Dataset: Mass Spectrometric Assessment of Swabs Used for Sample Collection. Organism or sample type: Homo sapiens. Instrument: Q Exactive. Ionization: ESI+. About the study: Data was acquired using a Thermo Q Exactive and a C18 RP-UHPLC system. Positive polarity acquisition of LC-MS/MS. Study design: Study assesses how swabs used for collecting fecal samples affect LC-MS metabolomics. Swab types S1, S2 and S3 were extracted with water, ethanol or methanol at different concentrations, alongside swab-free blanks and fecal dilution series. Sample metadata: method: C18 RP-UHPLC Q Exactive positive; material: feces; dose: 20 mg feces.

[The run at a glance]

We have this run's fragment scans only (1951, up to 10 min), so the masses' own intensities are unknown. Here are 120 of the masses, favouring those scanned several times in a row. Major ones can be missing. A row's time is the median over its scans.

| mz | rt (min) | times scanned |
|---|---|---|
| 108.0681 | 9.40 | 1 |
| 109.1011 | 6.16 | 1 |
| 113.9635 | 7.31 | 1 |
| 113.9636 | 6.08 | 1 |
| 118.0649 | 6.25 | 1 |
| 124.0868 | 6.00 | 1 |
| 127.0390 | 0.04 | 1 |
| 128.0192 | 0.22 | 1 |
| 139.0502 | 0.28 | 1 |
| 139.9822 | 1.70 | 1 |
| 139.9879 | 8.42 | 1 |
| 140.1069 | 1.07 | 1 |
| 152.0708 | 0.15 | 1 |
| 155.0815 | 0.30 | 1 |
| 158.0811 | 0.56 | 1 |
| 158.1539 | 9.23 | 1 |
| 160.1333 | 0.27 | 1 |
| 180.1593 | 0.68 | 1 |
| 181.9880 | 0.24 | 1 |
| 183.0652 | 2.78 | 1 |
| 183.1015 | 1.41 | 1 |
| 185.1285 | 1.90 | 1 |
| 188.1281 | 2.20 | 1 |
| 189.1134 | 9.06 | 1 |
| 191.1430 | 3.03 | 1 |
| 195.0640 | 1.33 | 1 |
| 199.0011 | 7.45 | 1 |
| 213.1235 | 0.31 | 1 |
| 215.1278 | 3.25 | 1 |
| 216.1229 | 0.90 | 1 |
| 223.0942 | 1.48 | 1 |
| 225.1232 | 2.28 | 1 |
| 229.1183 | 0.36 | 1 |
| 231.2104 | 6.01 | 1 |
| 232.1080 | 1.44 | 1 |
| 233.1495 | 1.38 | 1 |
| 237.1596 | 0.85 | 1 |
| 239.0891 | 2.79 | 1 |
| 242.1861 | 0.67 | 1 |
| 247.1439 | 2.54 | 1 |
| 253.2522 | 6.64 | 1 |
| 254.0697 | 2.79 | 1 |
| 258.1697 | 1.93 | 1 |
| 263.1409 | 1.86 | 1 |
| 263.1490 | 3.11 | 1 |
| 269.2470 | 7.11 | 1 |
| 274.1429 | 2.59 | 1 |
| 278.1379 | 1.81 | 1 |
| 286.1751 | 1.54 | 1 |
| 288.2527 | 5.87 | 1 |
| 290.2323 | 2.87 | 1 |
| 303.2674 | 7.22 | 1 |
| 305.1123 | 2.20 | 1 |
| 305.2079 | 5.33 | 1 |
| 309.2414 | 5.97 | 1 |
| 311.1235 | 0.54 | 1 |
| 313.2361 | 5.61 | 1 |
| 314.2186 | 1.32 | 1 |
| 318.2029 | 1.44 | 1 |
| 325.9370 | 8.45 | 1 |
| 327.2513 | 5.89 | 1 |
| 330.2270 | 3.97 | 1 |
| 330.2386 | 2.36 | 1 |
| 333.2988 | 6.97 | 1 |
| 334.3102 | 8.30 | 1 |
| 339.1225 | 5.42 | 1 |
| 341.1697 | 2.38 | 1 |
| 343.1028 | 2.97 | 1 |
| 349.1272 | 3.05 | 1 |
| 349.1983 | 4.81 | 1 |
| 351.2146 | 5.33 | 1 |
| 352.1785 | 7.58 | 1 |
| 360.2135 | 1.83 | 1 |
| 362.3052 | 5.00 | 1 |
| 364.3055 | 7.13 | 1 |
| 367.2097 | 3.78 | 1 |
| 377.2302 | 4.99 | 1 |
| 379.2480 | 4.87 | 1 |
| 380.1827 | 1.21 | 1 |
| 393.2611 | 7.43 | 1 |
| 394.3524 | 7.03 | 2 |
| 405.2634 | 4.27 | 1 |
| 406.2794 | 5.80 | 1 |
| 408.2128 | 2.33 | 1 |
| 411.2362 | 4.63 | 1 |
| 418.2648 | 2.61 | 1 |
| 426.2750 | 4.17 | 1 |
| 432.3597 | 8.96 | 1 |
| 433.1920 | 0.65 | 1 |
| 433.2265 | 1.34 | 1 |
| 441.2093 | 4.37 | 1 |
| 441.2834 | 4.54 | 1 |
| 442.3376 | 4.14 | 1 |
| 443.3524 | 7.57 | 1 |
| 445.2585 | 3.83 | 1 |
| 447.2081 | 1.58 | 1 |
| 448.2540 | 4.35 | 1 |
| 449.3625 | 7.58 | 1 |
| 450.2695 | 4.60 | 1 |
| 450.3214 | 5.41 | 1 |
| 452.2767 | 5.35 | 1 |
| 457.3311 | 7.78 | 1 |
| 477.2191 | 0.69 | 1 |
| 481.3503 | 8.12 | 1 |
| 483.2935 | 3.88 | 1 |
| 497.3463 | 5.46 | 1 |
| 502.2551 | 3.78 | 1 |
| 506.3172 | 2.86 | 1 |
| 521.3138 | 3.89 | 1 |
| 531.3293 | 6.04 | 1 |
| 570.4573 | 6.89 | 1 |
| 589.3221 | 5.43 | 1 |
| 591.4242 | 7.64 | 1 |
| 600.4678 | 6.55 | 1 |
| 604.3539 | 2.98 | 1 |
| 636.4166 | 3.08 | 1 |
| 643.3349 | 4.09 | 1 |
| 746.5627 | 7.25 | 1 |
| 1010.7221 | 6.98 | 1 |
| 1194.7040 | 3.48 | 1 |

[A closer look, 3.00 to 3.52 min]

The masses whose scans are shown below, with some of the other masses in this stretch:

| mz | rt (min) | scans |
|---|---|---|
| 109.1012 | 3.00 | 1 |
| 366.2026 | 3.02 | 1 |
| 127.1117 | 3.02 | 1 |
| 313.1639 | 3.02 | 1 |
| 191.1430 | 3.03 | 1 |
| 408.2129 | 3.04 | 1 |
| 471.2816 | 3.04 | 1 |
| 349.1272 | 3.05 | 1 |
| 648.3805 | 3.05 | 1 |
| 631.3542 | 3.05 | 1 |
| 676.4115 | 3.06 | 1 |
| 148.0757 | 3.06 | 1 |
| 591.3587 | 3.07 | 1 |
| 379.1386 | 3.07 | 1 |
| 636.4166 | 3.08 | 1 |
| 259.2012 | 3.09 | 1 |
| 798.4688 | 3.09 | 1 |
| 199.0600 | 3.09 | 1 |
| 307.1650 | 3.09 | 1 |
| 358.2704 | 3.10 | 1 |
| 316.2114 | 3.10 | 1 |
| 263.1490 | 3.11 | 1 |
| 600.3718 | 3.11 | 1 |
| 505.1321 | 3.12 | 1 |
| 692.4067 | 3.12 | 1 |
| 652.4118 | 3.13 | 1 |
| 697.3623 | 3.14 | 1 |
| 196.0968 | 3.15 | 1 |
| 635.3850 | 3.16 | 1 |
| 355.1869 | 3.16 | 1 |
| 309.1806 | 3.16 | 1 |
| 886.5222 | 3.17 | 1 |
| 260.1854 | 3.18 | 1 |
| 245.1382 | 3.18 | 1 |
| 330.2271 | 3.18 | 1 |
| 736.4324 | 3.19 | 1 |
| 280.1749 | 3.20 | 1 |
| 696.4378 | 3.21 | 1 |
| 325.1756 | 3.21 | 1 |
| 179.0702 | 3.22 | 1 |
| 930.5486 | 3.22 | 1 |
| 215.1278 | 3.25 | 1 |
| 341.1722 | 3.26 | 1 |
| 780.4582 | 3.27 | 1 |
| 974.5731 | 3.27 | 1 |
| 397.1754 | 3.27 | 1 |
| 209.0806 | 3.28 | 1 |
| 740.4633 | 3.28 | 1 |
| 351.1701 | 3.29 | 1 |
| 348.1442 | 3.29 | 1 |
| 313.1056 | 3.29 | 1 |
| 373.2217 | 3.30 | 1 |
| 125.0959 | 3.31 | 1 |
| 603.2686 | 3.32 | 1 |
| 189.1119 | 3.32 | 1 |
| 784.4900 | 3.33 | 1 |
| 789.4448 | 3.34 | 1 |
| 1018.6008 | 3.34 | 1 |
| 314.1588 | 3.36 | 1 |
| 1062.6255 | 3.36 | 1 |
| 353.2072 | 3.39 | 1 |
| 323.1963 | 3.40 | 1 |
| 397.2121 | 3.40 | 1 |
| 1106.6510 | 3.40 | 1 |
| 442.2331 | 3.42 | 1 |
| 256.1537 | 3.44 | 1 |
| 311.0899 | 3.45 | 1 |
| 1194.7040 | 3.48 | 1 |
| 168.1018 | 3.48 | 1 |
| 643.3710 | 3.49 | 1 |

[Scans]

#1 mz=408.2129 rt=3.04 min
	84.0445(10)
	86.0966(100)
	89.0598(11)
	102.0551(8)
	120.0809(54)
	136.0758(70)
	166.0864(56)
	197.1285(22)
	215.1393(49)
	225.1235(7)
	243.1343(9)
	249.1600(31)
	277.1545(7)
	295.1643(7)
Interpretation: Tentatively Glu-Ile-Phe, CCC(C)C(NC(=O)C(N)CCC(=O)O)C(=O)NC(Cc1ccccc1)C(=O)O or a related isomer (C20H29N3O6, [M+H]+). Class: Polypeptides.
Chance of each structure for C20H29N3O6 [M+H]+: 0.14 Glu-Ile-Phe, CCC(C)C(NC(=O)C(N)CCC(=O)O)C(=O)NC(Cc1ccccc1)C(=O)O; 0.03 Glu-Leu-Phe, CC(C)CC(NC(=O)C(N)CCC(=O)O)C(=O)NC(Cc1ccccc1)C(=O)O; 0.83 something else
Annotated peaks: 295.1643 C15H23N2O4+ (loss of C5H7NO2); 277.1545 C15H21N2O3+ (loss of C5H9NO3); 249.1600 C14H21N2O2+ (loss of C6H9NO4); 243.1343 C11H19N2O4+ (loss of C9H11NO2); 225.1235 C11H17N2O3+ (loss of C9H13NO3); 215.1393 C10H19N2O3+ (loss of C10H11NO3); 197.1285 C10H17N2O2+; 166.0864 C9H12NO2+; 136.0758 C8H10NO+; 120.0809 C8H10N+; 102.0551 C4H8NO2+; 89.0598 C4H9O2+; 86.0966 C5H12N+; 84.0445 C4H6NO+

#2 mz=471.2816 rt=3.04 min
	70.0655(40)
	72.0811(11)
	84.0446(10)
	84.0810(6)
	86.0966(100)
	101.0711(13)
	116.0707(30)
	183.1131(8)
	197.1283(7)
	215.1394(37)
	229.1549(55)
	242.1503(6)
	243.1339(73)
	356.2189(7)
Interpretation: Likely formula C22H38N4O7 ([M+H]+, ion C22H39N4O7+).
Annotated peaks: 356.2189 C17H30N3O5+ (loss of C5H9NO2); 243.1339 C11H19N2O4+; 242.1503 C11H20N3O3+; 229.1549 C11H21N2O3+; 215.1394 C10H19N2O3+; 197.1283 C10H17N2O2+; 183.1131 C9H15N2O2+; 116.0707 C5H10NO2+; 101.0711 C4H9N2O+; 86.0966 C5H12N+; 84.0810 C5H10N+; 84.0446 C4H6NO+; 72.0811 C4H10N+; 70.0655 C4H8N+

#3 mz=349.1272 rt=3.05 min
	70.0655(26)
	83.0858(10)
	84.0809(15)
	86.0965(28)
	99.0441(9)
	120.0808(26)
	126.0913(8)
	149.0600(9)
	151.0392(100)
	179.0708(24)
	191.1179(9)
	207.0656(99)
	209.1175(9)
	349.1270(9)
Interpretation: By mass alone: 120.0808 C8H10N+, 86.0965 C5H12N+, 84.0809 C5H10N+, 83.0858 C6H11+, 70.0655 C4H8N+. No confident formula. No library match.

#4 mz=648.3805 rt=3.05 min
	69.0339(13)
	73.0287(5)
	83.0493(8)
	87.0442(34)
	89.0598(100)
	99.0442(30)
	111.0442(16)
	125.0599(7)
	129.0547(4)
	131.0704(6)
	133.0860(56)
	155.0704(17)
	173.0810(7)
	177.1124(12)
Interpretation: Likely formula C28H54O15 ([M+NH4]+, ion C28H58NO15+).
Chance of each structure for C28H54O15 [M+NH4]+: 0.14 OCCOCCOCCOCCOCCOCCOC1COC2C(OCCOCCOCCOCCOCCO)COC12 (in silico); 0.86 something else
Annotated peaks: 177.1124 C8H17O4+; 173.0810 C8H13O4+; 155.0704 C8H11O3+; 133.0860 C6H13O3+; 131.0704 C6H11O3+; 129.0547 C6H9O3+; 125.0599 C7H9O2+; 111.0442 C6H7O2+; 99.0442 C5H7O2+; 89.0598 C4H9O2+; 87.0442 C4H7O2+; 83.0493 C5H7O+; 73.0287 C3H5O2+; 69.0339 C4H5O+

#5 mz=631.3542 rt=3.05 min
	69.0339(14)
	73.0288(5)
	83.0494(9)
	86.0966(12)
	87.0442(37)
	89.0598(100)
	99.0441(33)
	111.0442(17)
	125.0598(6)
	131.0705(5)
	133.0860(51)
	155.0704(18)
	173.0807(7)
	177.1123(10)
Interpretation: Appears at about the same time as scan 4, and the two masses fit one molecule, C28H54O15, as [M+NH4]+ there and [M+H]+ here. From this scan alone: By mass alone: 155.0704 C8H11O3+, 133.0860 C6H13O3+, 131.0705 C6H11O3+, 111.0442 C6H7O2+, 89.0598 C4H9O2+, 87.0442 C4H7O2+, 86.0966 C5H12N+, 83.0494 C5H7O+, 69.0339 C4H5O+. No confident formula. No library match.

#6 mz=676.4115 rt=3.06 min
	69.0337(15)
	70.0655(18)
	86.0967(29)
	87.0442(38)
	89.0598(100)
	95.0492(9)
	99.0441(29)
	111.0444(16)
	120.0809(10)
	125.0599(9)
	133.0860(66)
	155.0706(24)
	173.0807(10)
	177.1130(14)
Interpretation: Best ion formula, uncertain: C30H62NO15+. Another ion of the same compound would help confirm this.
Annotated peaks: 177.1130 C8H17O4+; 173.0807 C8H13O4+; 155.0706 C8H11O3+; 133.0860 C6H13O3+; 125.0599 C7H9O2+; 120.0809 C8H10N+; 111.0444 C6H7O2+; 99.0441 C5H7O2+; 95.0492 C6H7O+; 89.0598 C4H9O2+; 87.0442 C4H7O2+; 86.0967 C5H12N+; 70.0655 C4H8N+; 69.0337 C4H5O+

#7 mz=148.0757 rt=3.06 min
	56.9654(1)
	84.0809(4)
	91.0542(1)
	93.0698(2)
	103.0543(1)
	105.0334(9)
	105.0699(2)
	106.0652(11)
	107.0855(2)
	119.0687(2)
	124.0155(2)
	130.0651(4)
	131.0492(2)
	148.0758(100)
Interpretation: Composition C9H10NO+; not identified further.
Annotated peaks: 148.0758 C9H10NO+ precursor; 131.0492 C9H7O+ (loss of NH3); 130.0651 C9H8N+ (loss of H2O); 106.0652 C7H8N+ (loss of C2H2O); 105.0699 C8H9+ (loss of HNCO); 105.0334 C7H5O+ (loss of C2H5N); 103.0543 C8H7+ (loss of CH3NO); 93.0698 C7H9+ (loss of C2HNO); 91.0542 C7H7+ (loss of C2H3NO)

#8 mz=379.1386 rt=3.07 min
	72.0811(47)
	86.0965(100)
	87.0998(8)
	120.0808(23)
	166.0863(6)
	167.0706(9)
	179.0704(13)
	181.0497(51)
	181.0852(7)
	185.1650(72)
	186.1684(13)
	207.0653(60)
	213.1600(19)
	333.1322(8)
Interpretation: By mass alone: 120.0808 C8H10N+, 86.0965 C5H12N+, 72.0811 C4H10N+. No confident formula. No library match.

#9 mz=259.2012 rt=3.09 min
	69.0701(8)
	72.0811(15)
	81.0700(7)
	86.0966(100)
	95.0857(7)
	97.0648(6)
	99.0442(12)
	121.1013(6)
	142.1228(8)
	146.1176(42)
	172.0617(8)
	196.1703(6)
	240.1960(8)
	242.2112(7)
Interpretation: Likely formula C13H26N2O3 ([M+H]+, ion C13H27N2O3+). Class: Carboxylic acids and derivatives.
Annotated peaks: 196.1703 C12H22NO+ (loss of CH5NO2); 146.1176 C7H16NO2+ (loss of C6H11NO); 142.1228 C8H16NO+ (loss of C5H11NO2); 121.1013 C9H13+; 99.0442 C5H7O2+ (loss of C8H20N2O); 97.0648 C6H9O+ (loss of C7H18N2O2); 95.0857 C7H11+ (loss of C6H16N2O3); 86.0966 C5H12N+ (loss of C8H15NO3); 81.0700 C6H9+ (loss of C7H18N2O3); 72.0811 C4H10N+ (loss of C9H17NO3); 69.0701 C5H9+ (loss of C8H18N2O3)

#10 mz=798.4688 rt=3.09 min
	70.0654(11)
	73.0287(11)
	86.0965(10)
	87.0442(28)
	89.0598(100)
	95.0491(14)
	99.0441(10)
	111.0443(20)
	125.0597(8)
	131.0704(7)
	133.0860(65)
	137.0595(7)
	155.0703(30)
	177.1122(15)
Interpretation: By mass alone: 131.0704 C6H11O3+, 111.0443 C6H7O2+, 89.0598 C4H9O2+, 87.0442 C4H7O2+, 86.0965 C5H12N+, 73.0287 C3H5O2+, 70.0654 C4H8N+. No confident formula. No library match.

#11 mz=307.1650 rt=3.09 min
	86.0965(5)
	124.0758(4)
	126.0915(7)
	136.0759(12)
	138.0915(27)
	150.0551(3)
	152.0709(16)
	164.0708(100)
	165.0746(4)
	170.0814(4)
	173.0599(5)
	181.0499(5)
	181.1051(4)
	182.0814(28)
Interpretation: Composition C16H23N2O4+; not identified further.
Annotated peaks: 182.0814 C9H12NO3+ (loss of C7H11NO); 181.0499 C9H9O4+ (loss of C7H14N2); 173.0599 C11H9O2+ (loss of C5H14N2O2); 170.0814 C8H12NO3+ (loss of C8H11NO); 164.0708 C9H10NO2+ (loss of C7H13NO2); 152.0709 C8H10NO2+ (loss of C8H13NO2); 138.0915 C8H12NO+ (loss of C8H11NO3); 136.0759 C8H10NO+ (loss of C8H13NO3); 126.0915 C7H12NO+ (loss of C9H11NO3); 124.0758 C7H10NO+ (loss of C9H13NO3); 86.0965 C5H12N+

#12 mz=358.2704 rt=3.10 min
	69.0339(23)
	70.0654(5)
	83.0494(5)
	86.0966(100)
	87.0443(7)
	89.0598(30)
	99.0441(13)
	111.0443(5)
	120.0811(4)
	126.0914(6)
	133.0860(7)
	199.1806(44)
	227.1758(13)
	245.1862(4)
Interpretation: Likely formula C18H35N3O4 ([M+H]+, ion C18H36N3O4+).
Chance of each structure for C18H35N3O4 [M+H]+: 0.17 Leu-leu-leu, CC(C)CC(N)C(=O)NC(CC(C)C)C(=O)NC(CC(C)C)C(=O)O; 0.83 something else
Annotated peaks: 245.1862 C12H25N2O3+ (loss of C6H11NO); 227.1758 C12H23N2O2+ (loss of C6H13NO2); 199.1806 C11H23N2O+ (loss of C7H13NO3); 126.0914 C7H12NO+; 120.0811 C8H10N+; 111.0443 C6H7O2+; 99.0441 C5H7O2+; 87.0443 C4H7O2+; 86.0966 C5H12N+; 83.0494 C5H7O+; 70.0654 C4H8N+; 69.0339 C4H5O+

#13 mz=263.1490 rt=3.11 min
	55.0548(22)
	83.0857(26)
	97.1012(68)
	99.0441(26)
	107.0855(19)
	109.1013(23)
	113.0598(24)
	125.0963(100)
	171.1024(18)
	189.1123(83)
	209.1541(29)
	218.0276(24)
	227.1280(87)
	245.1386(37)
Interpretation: Formula C12H22O6 ([M+H]+), rings plus double bonds: 2. No structure assigned.
Annotated peaks: 245.1386 C12H21O5+ (loss of H2O); 227.1280 C12H19O4+ (loss of 2 H2O); 189.1123 C9H17O4+ (loss of C3H6O2); 171.1024 C9H15O3+ (loss of C3H8O3); 125.0963 C8H13O+ (loss of C4H10O5); 113.0598 C6H9O2+ (loss of C6H14O4); 109.1013 C8H13+ (loss of C4H10O6); 107.0855 C8H11+; 99.0441 C5H7O2+ (loss of C7H16O4); 97.1012 C7H13+ (loss of C5H10O6); 83.0857 C6H11+ (loss of C6H12O6); 55.0548 C4H7+

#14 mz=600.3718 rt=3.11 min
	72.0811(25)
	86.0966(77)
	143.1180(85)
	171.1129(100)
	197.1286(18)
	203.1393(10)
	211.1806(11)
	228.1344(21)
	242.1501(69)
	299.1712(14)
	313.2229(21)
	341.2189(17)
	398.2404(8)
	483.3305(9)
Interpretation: Likely formula C27H49N7O8 ([M+H]+, ion C27H50N7O8+).
Annotated peaks: 483.3305 C23H43N6O5+ (loss of C4H7NO3); 398.2404 C18H32N5O5+; 313.2229 C15H29N4O3+; 242.1501 C11H20N3O3+; 228.1344 C10H18N3O3+; 211.1806 C12H23N2O+; 203.1393 C9H19N2O3+; 197.1286 C10H17N2O2+; 171.1129 C8H15N2O2+; 143.1180 C7H15N2O+; 86.0966 C5H12N+; 72.0811 C4H10N+

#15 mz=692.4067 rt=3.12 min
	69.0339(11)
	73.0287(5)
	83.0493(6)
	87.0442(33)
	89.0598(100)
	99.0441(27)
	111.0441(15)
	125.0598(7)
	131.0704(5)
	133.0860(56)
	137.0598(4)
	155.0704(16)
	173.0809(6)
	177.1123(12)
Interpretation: Likely formula C30H58O16 ([M+NH4]+, ion C30H62NO16+).
Annotated peaks: 177.1123 C8H17O4+; 173.0809 C8H13O4+; 155.0704 C8H11O3+; 133.0860 C6H13O3+; 131.0704 C6H11O3+; 125.0598 C7H9O2+; 111.0441 C6H7O2+; 99.0441 C5H7O2+; 89.0598 C4H9O2+; 87.0442 C4H7O2+; 83.0493 C5H7O+; 73.0287 C3H5O2+; 69.0339 C4H5O+

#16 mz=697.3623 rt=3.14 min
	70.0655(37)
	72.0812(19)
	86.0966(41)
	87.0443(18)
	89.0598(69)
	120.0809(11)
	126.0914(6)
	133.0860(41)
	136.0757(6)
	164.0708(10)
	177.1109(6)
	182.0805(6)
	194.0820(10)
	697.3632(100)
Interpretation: Elutes with scan 15, and together they fit one molecule, C30H58O16, as [M+NH4]+ there and [M+Na]+ here. Without that clue: By mass alone: 120.0809 C8H10N+, 89.0598 C4H9O2+, 87.0443 C4H7O2+, 86.0966 C5H12N+, 72.0812 C4H10N+, 70.0655 C4H8N+. No confident formula. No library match.

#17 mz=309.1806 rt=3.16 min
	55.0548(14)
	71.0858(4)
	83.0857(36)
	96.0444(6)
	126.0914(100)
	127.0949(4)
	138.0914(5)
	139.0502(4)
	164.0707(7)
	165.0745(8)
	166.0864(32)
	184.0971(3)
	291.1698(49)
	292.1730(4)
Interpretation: Best ion formula, uncertain: C16H25N2O4+. Another ion of the same compound would help confirm this.
Annotated peaks: 291.1698 C16H23N2O3+ (loss of H2O); 166.0864 C9H12NO2+ (loss of C7H13NO2); 164.0707 C9H10NO2+ (loss of C7H15NO2); 138.0914 C8H12NO+ (loss of C8H13NO3); 126.0914 C7H12NO+ (loss of C9H13NO3); 96.0444 C5H6NO+; 83.0857 C6H11+; 55.0548 C4H7+

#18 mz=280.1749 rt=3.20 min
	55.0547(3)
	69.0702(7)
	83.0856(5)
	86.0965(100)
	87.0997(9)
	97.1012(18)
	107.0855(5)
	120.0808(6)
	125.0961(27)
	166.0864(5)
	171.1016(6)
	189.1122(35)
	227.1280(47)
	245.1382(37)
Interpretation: Composition C12H26NO6+; not identified further.
Annotated peaks: 245.1382 C12H21O5+ (loss of H2O + NH3); 227.1280 C12H19O4+ (loss of 2 H2O + NH3); 189.1122 C9H17O4+ (loss of C3H9NO2); 171.1016 C9H15O3+; 166.0864 C9H12NO2+; 125.0961 C8H13O+; 107.0855 C8H11+; 97.1012 C7H13+ (loss of C5H13NO6); 83.0856 C6H11+ (loss of C6H15NO6); 69.0702 C5H9+

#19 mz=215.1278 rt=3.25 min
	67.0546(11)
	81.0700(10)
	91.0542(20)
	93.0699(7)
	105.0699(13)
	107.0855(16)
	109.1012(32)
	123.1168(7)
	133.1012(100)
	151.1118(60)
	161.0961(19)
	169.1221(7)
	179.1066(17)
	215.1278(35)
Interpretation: [M+H]+ of C11H18O4. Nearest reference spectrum 2-Undecenedioic acid, O=C(O)C=CCCCCCCCC(=O)O; the fit is partial, so an isomer is as likely. Class: Lipids and lipid-like molecules > Fatty Acyls.
Annotated peaks: 215.1278 C11H19O4+ precursor; 151.1118 C10H15O+ (loss of CH2O2 + H2O); 133.1012 C10H13+; 123.1168 C9H15+ (loss of C2H4O4); 109.1012 C8H13+ (loss of C3H6O4); 107.0855 C8H11+ (loss of C3H8O4); 105.0699 C8H9+; 93.0699 C7H9+ (loss of C4H10O4); 91.0542 C7H7+; 81.0700 C6H9+ (loss of C5H10O4)

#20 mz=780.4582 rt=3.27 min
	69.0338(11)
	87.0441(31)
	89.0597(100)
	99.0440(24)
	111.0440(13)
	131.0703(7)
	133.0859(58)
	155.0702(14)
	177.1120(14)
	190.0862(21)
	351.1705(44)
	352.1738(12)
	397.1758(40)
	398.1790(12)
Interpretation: By mass alone: 89.0597 C4H9O2+, 87.0441 C4H7O2+, 69.0338 C4H5O+. No confident formula. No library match.

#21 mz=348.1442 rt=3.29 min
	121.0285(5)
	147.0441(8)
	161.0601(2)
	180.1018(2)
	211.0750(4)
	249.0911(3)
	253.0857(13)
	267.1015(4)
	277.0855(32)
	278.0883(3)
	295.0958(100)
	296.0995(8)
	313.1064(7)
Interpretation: Likely formula C18H18O6 ([M+NH4]+, ion C18H22NO6+).
Chance of each structure for C18H18O6 [M+NH4]+: 0.09 O=C(O)CCc1ccc(Oc2cc(CCC(=O)O)ccc2O)cc1; 0.08 O=C(O)CCc1ccc(O)c(-c2cc(CCC(=O)O)ccc2O)c1; 0.03 O=C(O)CC(c1cccc(O)c1)C(CC(=O)O)c1cccc(O)c1 (in silico); 0.80 something else
Annotated peaks: 313.1064 C18H17O5+ (loss of H2O + NH3); 295.0958 C18H15O4+ (loss of 2 H2O + NH3); 277.0855 C18H13O3+; 253.0857 C16H13O3+; 211.0750 C14H11O2+ (loss of C4H11NO4); 147.0441 C9H7O2+; 121.0285 C7H5O2+

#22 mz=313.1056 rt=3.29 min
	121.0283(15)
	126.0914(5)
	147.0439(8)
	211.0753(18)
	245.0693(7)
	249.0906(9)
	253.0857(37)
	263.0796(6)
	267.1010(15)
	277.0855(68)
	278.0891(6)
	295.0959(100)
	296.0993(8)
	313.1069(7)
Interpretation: Likely formula C18H16O5 ([M+H]+, ion C18H17O5+).
Annotated peaks: 313.1069 C18H17O5+ precursor; 295.0959 C18H15O4+ (loss of H2O); 277.0855 C18H13O3+ (loss of 2 H2O); 267.1010 C17H15O3+ (loss of CH2O2); 253.0857 C16H13O3+ (loss of C2H4O2); 249.0906 C17H13O2+ (loss of CH2O2 + H2O); 211.0753 C14H11O2+ (loss of C4H6O3); 147.0439 C9H7O2+ (loss of C9H10O3); 121.0283 C7H5O2+ (loss of C11H12O3)

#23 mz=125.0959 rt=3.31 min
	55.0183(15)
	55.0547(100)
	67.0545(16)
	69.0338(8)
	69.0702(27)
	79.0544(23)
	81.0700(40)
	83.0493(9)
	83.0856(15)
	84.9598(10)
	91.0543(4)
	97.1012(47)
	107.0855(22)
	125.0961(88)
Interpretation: Composition C8H13O+; not identified further.
Annotated peaks: 125.0961 C8H13O+ precursor; 107.0855 C8H11+ (loss of H2O); 97.1012 C7H13+ (loss of CO); 83.0856 C6H11+ (loss of C2H2O); 83.0493 C5H7O+ (loss of C3H6); 81.0700 C6H9+ (loss of C2H4O); 79.0544 C6H7+ (loss of C2H6O); 69.0702 C5H9+ (loss of C3H4O); 69.0338 C4H5O+ (loss of C4H8); 67.0545 C5H7+ (loss of C3H6O); 55.0547 C4H7+ (loss of C4H6O); 55.0183 C3H3O+ (loss of C5H10)

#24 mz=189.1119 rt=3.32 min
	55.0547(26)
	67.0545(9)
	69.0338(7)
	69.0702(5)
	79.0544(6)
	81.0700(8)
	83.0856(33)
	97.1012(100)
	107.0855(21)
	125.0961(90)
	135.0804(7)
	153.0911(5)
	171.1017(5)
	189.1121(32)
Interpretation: Level 2: Azelaic acid | C9H16O4 | [M+H]+ | O=C(O)CCCCCCCC(=O)O Lipid shorthand: FA 9:1;O2. Belongs to Lipids and lipid-like molecules / Fatty Acyls.
Annotated peaks: 189.1121 C9H17O4+ precursor; 171.1017 C9H15O3+ (loss of H2O); 153.0911 C9H13O2+ (loss of 2 H2O); 135.0804 C9H11O+ (loss of 3 H2O); 125.0961 C8H13O+ (loss of CH2O2 + H2O); 107.0855 C8H11+; 97.1012 C7H13+ (loss of C2H4O4); 83.0856 C6H11+ (loss of C3H6O4); 81.0700 C6H9+ (loss of C3H8O4); 79.0544 C6H7+; 69.0702 C5H9+ (loss of C4H8O4); 69.0338 C4H5O+ (loss of C5H12O3); 67.0545 C5H7+ (loss of C4H10O4); 55.0547 C4H7+ (loss of C5H10O4)

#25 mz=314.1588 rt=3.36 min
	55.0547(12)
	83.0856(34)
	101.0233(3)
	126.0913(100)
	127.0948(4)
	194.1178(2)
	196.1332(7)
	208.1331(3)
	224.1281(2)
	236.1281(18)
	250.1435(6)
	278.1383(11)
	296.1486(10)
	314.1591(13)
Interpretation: Composition C15H24NO6+; not identified further. Class: Carboxylic acids and derivatives.
Annotated peaks: 314.1591 C15H24NO6+ precursor; 296.1486 C15H22NO5+ (loss of H2O); 278.1383 C15H20NO4+ (loss of 2 H2O); 250.1435 C14H20NO3+ (loss of CH2O2 + H2O); 236.1281 C13H18NO3+ (loss of C2H6O3); 196.1332 C11H18NO2+ (loss of C4H6O4); 126.0913 C7H12NO+ (loss of C8H12O5); 83.0856 C6H11+; 55.0547 C4H7+

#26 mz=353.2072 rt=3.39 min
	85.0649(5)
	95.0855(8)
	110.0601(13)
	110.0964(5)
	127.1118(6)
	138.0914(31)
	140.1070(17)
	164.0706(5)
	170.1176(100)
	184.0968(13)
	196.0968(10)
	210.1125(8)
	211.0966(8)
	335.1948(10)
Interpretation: Level 4: C18H28N2O5 | [M+H]+.
Annotated peaks: 335.1948 C18H27N2O4+ (loss of H2O); 211.0966 C11H15O4+ (loss of C7H14N2O); 210.1125 C11H16NO3+ (loss of C7H13NO2); 196.0968 C10H14NO3+ (loss of C8H15NO2); 184.0968 C9H14NO3+ (loss of C9H15NO2); 170.1176 C9H16NO2+ (loss of C9H13NO3); 164.0706 C9H10NO2+ (loss of C9H19NO3); 140.1070 C8H14NO+; 138.0914 C8H12NO+; 127.1118 C8H15O+; 110.0964 C7H12N+; 110.0601 C6H8NO+; 95.0855 C7H11+; 85.0649 C5H9O+

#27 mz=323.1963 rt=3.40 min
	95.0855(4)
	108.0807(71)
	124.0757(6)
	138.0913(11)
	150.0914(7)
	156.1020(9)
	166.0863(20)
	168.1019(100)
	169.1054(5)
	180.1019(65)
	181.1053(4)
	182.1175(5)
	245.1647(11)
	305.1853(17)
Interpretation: Best ion formula, uncertain: C17H27N2O4+.
Annotated peaks: 305.1853 C17H25N2O3+ (loss of H2O); 245.1647 C15H21N2O+ (loss of C2H6O3); 182.1175 C10H16NO2+ (loss of C7H11NO2); 180.1019 C10H14NO2+ (loss of C7H13NO2); 168.1019 C9H14NO2+ (loss of C8H13NO2); 166.0863 C9H12NO2+ (loss of C8H15NO2); 156.1020 C8H14NO2+ (loss of C9H13NO2); 150.0914 C9H12NO+ (loss of C8H15NO3); 138.0913 C8H12NO+ (loss of C9H15NO3); 124.0757 C7H10NO+ (loss of C10H17NO3); 108.0807 C7H10N+; 95.0855 C7H11+

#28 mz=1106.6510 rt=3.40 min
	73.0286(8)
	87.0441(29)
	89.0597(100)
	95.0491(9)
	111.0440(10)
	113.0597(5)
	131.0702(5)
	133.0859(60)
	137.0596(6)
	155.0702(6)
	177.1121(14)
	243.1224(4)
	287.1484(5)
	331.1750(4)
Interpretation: Likely formula C24H48O13 ([2M+NH4]+, ion C48H100NO26+). Another ion of the same compound would help confirm this.
Annotated peaks: 331.1750 C16H27O7+; 287.1484 C14H23O6+; 243.1224 C12H19O5+; 177.1121 C8H17O4+; 155.0702 C8H11O3+; 137.0596 C8H9O2+; 133.0859 C6H13O3+; 131.0702 C6H11O3+; 113.0597 C6H9O2+; 111.0440 C6H7O2+; 95.0491 C6H7O+; 89.0597 C4H9O2+; 87.0441 C4H7O2+; 73.0286 C3H5O2+

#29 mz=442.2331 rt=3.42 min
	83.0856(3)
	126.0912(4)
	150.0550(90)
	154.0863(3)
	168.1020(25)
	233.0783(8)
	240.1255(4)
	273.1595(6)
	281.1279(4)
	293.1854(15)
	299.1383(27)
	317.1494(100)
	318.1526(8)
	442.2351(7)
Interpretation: Composition C24H32N3O5+; not identified further.
Annotated peaks: 442.2351 C24H32N3O5+ precursor; 317.1494 C17H21N2O4+ (loss of C7H11NO); 299.1383 C17H19N2O3+ (loss of C7H13NO2); 293.1854 C16H25N2O3+ (loss of C8H7NO2); 281.1279 C17H17N2O2+ (loss of C7H15NO3); 273.1595 C16H21N2O2+ (loss of C8H11NO3); 168.1020 C9H14NO2+; 150.0550 C8H8NO2+; 126.0912 C7H12NO+

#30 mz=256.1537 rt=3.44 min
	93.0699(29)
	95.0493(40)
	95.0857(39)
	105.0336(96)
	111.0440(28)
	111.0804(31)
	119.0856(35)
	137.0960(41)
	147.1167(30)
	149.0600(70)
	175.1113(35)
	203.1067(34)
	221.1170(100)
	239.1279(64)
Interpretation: Best ion formula, uncertain: C13H22NO4+.
Annotated peaks: 239.1279 C13H19O4+ (loss of NH3); 221.1170 C13H17O3+ (loss of H2O + NH3); 203.1067 C13H15O2+ (loss of 2 H2O + NH3); 175.1113 C12H15O+; 147.1167 C11H15+ (loss of C2H7NO4); 137.0960 C9H13O+ (loss of C4H9NO3); 119.0856 C9H11+ (loss of C4H11NO4); 111.0804 C7H11O+ (loss of C6H11NO3); 111.0440 C6H7O2+ (loss of C7H15NO2); 105.0336 C7H5O+; 95.0857 C7H11+ (loss of C6H11NO4); 95.0493 C6H7O+ (loss of C7H15NO3); 93.0699 C7H9+ (loss of C6H13NO4)

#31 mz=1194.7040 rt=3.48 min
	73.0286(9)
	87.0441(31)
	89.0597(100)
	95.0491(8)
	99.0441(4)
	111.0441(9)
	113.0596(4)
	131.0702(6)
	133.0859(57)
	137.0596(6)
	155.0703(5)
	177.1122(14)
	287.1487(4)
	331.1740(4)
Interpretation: Likely formula C26H52O14 ([2M+NH4]+, ion C52H108NO28+). Another ion of the same compound would help confirm this.
Annotated peaks: 177.1122 C8H17O4+; 155.0703 C8H11O3+; 137.0596 C8H9O2+; 133.0859 C6H13O3+; 131.0702 C6H11O3+; 113.0596 C6H9O2+; 111.0441 C6H7O2+; 99.0441 C5H7O2+; 95.0491 C6H7O+; 89.0597 C4H9O2+; 87.0441 C4H7O2+; 73.0286 C3H5O2+

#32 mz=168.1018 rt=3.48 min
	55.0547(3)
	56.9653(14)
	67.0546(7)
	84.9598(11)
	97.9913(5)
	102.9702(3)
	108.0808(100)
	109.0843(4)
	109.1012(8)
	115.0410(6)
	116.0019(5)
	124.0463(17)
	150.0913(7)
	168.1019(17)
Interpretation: Likely formula C9H13NO2 ([M+H]+, ion C9H14NO2+).
Annotated peaks: 168.1019 C9H14NO2+ precursor; 150.0913 C9H12NO+ (loss of H2O); 109.1012 C8H13+ (loss of CHNO2); 108.0808 C7H10N+ (loss of C2H4O2); 67.0546 C5H7+ (loss of C4H7NO2)

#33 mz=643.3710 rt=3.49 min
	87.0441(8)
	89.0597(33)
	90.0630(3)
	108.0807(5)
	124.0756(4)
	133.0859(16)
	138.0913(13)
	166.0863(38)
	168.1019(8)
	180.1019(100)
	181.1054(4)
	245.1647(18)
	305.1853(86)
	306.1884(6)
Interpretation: By mass alone: 89.0597 C4H9O2+, 87.0441 C4H7O2+. No confident formula. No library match.

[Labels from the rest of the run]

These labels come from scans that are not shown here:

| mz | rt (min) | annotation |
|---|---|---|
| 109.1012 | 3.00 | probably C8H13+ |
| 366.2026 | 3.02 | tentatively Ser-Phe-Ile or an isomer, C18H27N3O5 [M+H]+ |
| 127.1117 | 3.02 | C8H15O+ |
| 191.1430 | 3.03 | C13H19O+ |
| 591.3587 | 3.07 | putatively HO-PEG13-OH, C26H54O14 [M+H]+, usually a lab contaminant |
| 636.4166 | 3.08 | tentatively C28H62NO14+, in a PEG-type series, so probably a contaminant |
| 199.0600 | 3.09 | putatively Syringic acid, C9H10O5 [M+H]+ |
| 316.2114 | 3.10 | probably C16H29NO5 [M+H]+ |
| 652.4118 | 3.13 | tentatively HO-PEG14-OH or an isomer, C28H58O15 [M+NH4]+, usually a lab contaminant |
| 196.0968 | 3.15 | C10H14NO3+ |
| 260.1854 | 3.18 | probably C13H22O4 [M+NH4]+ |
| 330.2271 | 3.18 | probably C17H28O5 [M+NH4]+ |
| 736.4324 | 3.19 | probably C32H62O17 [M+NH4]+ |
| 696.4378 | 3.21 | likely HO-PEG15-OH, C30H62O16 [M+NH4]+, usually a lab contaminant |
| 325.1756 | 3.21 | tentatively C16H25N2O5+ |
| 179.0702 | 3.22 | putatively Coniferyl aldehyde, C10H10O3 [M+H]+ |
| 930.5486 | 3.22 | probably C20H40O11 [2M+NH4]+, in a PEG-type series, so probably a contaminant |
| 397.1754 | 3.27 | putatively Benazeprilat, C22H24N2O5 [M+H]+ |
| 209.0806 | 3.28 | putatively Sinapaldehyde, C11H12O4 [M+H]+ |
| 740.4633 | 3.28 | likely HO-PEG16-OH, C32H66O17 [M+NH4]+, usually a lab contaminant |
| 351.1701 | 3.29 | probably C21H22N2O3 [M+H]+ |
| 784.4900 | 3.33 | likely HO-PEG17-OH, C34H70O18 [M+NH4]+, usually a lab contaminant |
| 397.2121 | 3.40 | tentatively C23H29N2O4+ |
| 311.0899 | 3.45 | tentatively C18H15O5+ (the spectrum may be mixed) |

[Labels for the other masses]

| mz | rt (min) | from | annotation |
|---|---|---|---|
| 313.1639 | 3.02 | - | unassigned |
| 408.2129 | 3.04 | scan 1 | tentatively Glu-Ile-Phe or an isomer, C20H29N3O6 [M+H]+ |
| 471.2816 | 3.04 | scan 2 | probably C22H38N4O7 [M+H]+ |
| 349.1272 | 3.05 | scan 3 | unassigned |
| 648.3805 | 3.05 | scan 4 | probably C28H54O15 [M+NH4]+ |
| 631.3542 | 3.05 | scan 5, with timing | probably [M+H]+ of the molecule that gives 648.3805 (C28H54O15) |
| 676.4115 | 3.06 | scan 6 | tentatively C30H62NO15+ |
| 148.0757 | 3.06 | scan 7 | C9H10NO+ |
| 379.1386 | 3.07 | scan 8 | unassigned |
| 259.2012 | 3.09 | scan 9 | probably C13H26N2O3 [M+H]+ |
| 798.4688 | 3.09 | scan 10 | unassigned |
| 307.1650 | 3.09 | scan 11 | C16H23N2O4+ |
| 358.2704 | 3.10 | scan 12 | probably C18H35N3O4 [M+H]+ |
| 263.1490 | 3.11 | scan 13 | probably C12H22O6 [M+H]+ |
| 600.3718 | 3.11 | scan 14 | probably C27H49N7O8 [M+H]+ |
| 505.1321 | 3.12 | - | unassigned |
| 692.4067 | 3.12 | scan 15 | probably C30H58O16 [M+NH4]+ |
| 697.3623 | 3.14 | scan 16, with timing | probably [M+Na]+ of the molecule that gives 692.4067 (C30H58O16) |
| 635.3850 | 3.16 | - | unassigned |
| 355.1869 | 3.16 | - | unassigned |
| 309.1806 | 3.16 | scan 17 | tentatively C16H25N2O4+ |
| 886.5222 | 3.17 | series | likely an ethoxylated polymer, in a series 44.026 Da apart in neutral mass |
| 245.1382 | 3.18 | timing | probably [M+H-H2O]+ of the molecule that gives 263.1490 (C12H22O6) |
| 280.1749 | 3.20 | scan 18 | C12H26NO6+ |
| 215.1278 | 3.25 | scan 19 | tentatively 2-Undecenedioic acid or an isomer, C11H18O4 [M+H]+ |
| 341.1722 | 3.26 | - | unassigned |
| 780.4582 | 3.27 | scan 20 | unassigned |
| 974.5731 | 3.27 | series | likely an ethoxylated polymer, in a series 44.026 Da apart in neutral mass |
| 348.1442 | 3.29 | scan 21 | probably C18H18O6 [M+NH4]+ |
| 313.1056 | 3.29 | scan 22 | probably C18H16O5 [M+H]+ |
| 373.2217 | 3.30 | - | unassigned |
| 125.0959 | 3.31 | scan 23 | C8H13O+ |
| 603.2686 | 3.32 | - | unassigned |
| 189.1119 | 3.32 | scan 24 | putatively Azelaic acid, C9H16O4 [M+H]+ |
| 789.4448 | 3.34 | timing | probably [M+Na]+ of the molecule that gives 784.4900 (likely HO-PEG17-OH), usually a lab contaminant |
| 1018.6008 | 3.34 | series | likely an ethoxylated polymer, in a series 44.026 Da apart in neutral mass |
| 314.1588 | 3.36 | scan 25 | C15H24NO6+ |
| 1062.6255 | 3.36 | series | likely an ethoxylated polymer, in a series 44.026 Da apart in neutral mass |
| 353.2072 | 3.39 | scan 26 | probably C18H28N2O5 [M+H]+ |
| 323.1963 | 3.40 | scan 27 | tentatively C17H27N2O4+ |
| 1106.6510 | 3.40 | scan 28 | probably C24H48O13 [2M+NH4]+ |
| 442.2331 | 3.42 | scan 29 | C24H32N3O5+ |
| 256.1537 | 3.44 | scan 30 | tentatively C13H22NO4+ |
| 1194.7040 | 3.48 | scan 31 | probably C26H52O14 [2M+NH4]+ |
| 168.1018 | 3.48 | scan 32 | probably C9H13NO2 [M+H]+ |
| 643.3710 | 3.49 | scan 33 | unassigned |

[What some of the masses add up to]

- At 3.05 min, 2 masses probably come from one molecule, C28H54O15: 648.3805 [M+NH4]+ and 631.3542 [M+H]+.
- At 3.11 min, 2 masses probably come from one molecule, C12H22O6: 263.1490 [M+H]+ and 245.1382 [M+H-H2O]+.
- At 3.12 min, 2 masses probably come from one molecule, C30H58O16: 692.4067 [M+NH4]+ and 697.3623 [M+Na]+.
- At 3.33 min, 2 masses probably come from one molecule, likely HO-PEG17-OH (C34H70O18), usually a lab contaminant: 784.4900 [M+NH4]+ and 789.4448 [M+Na]+.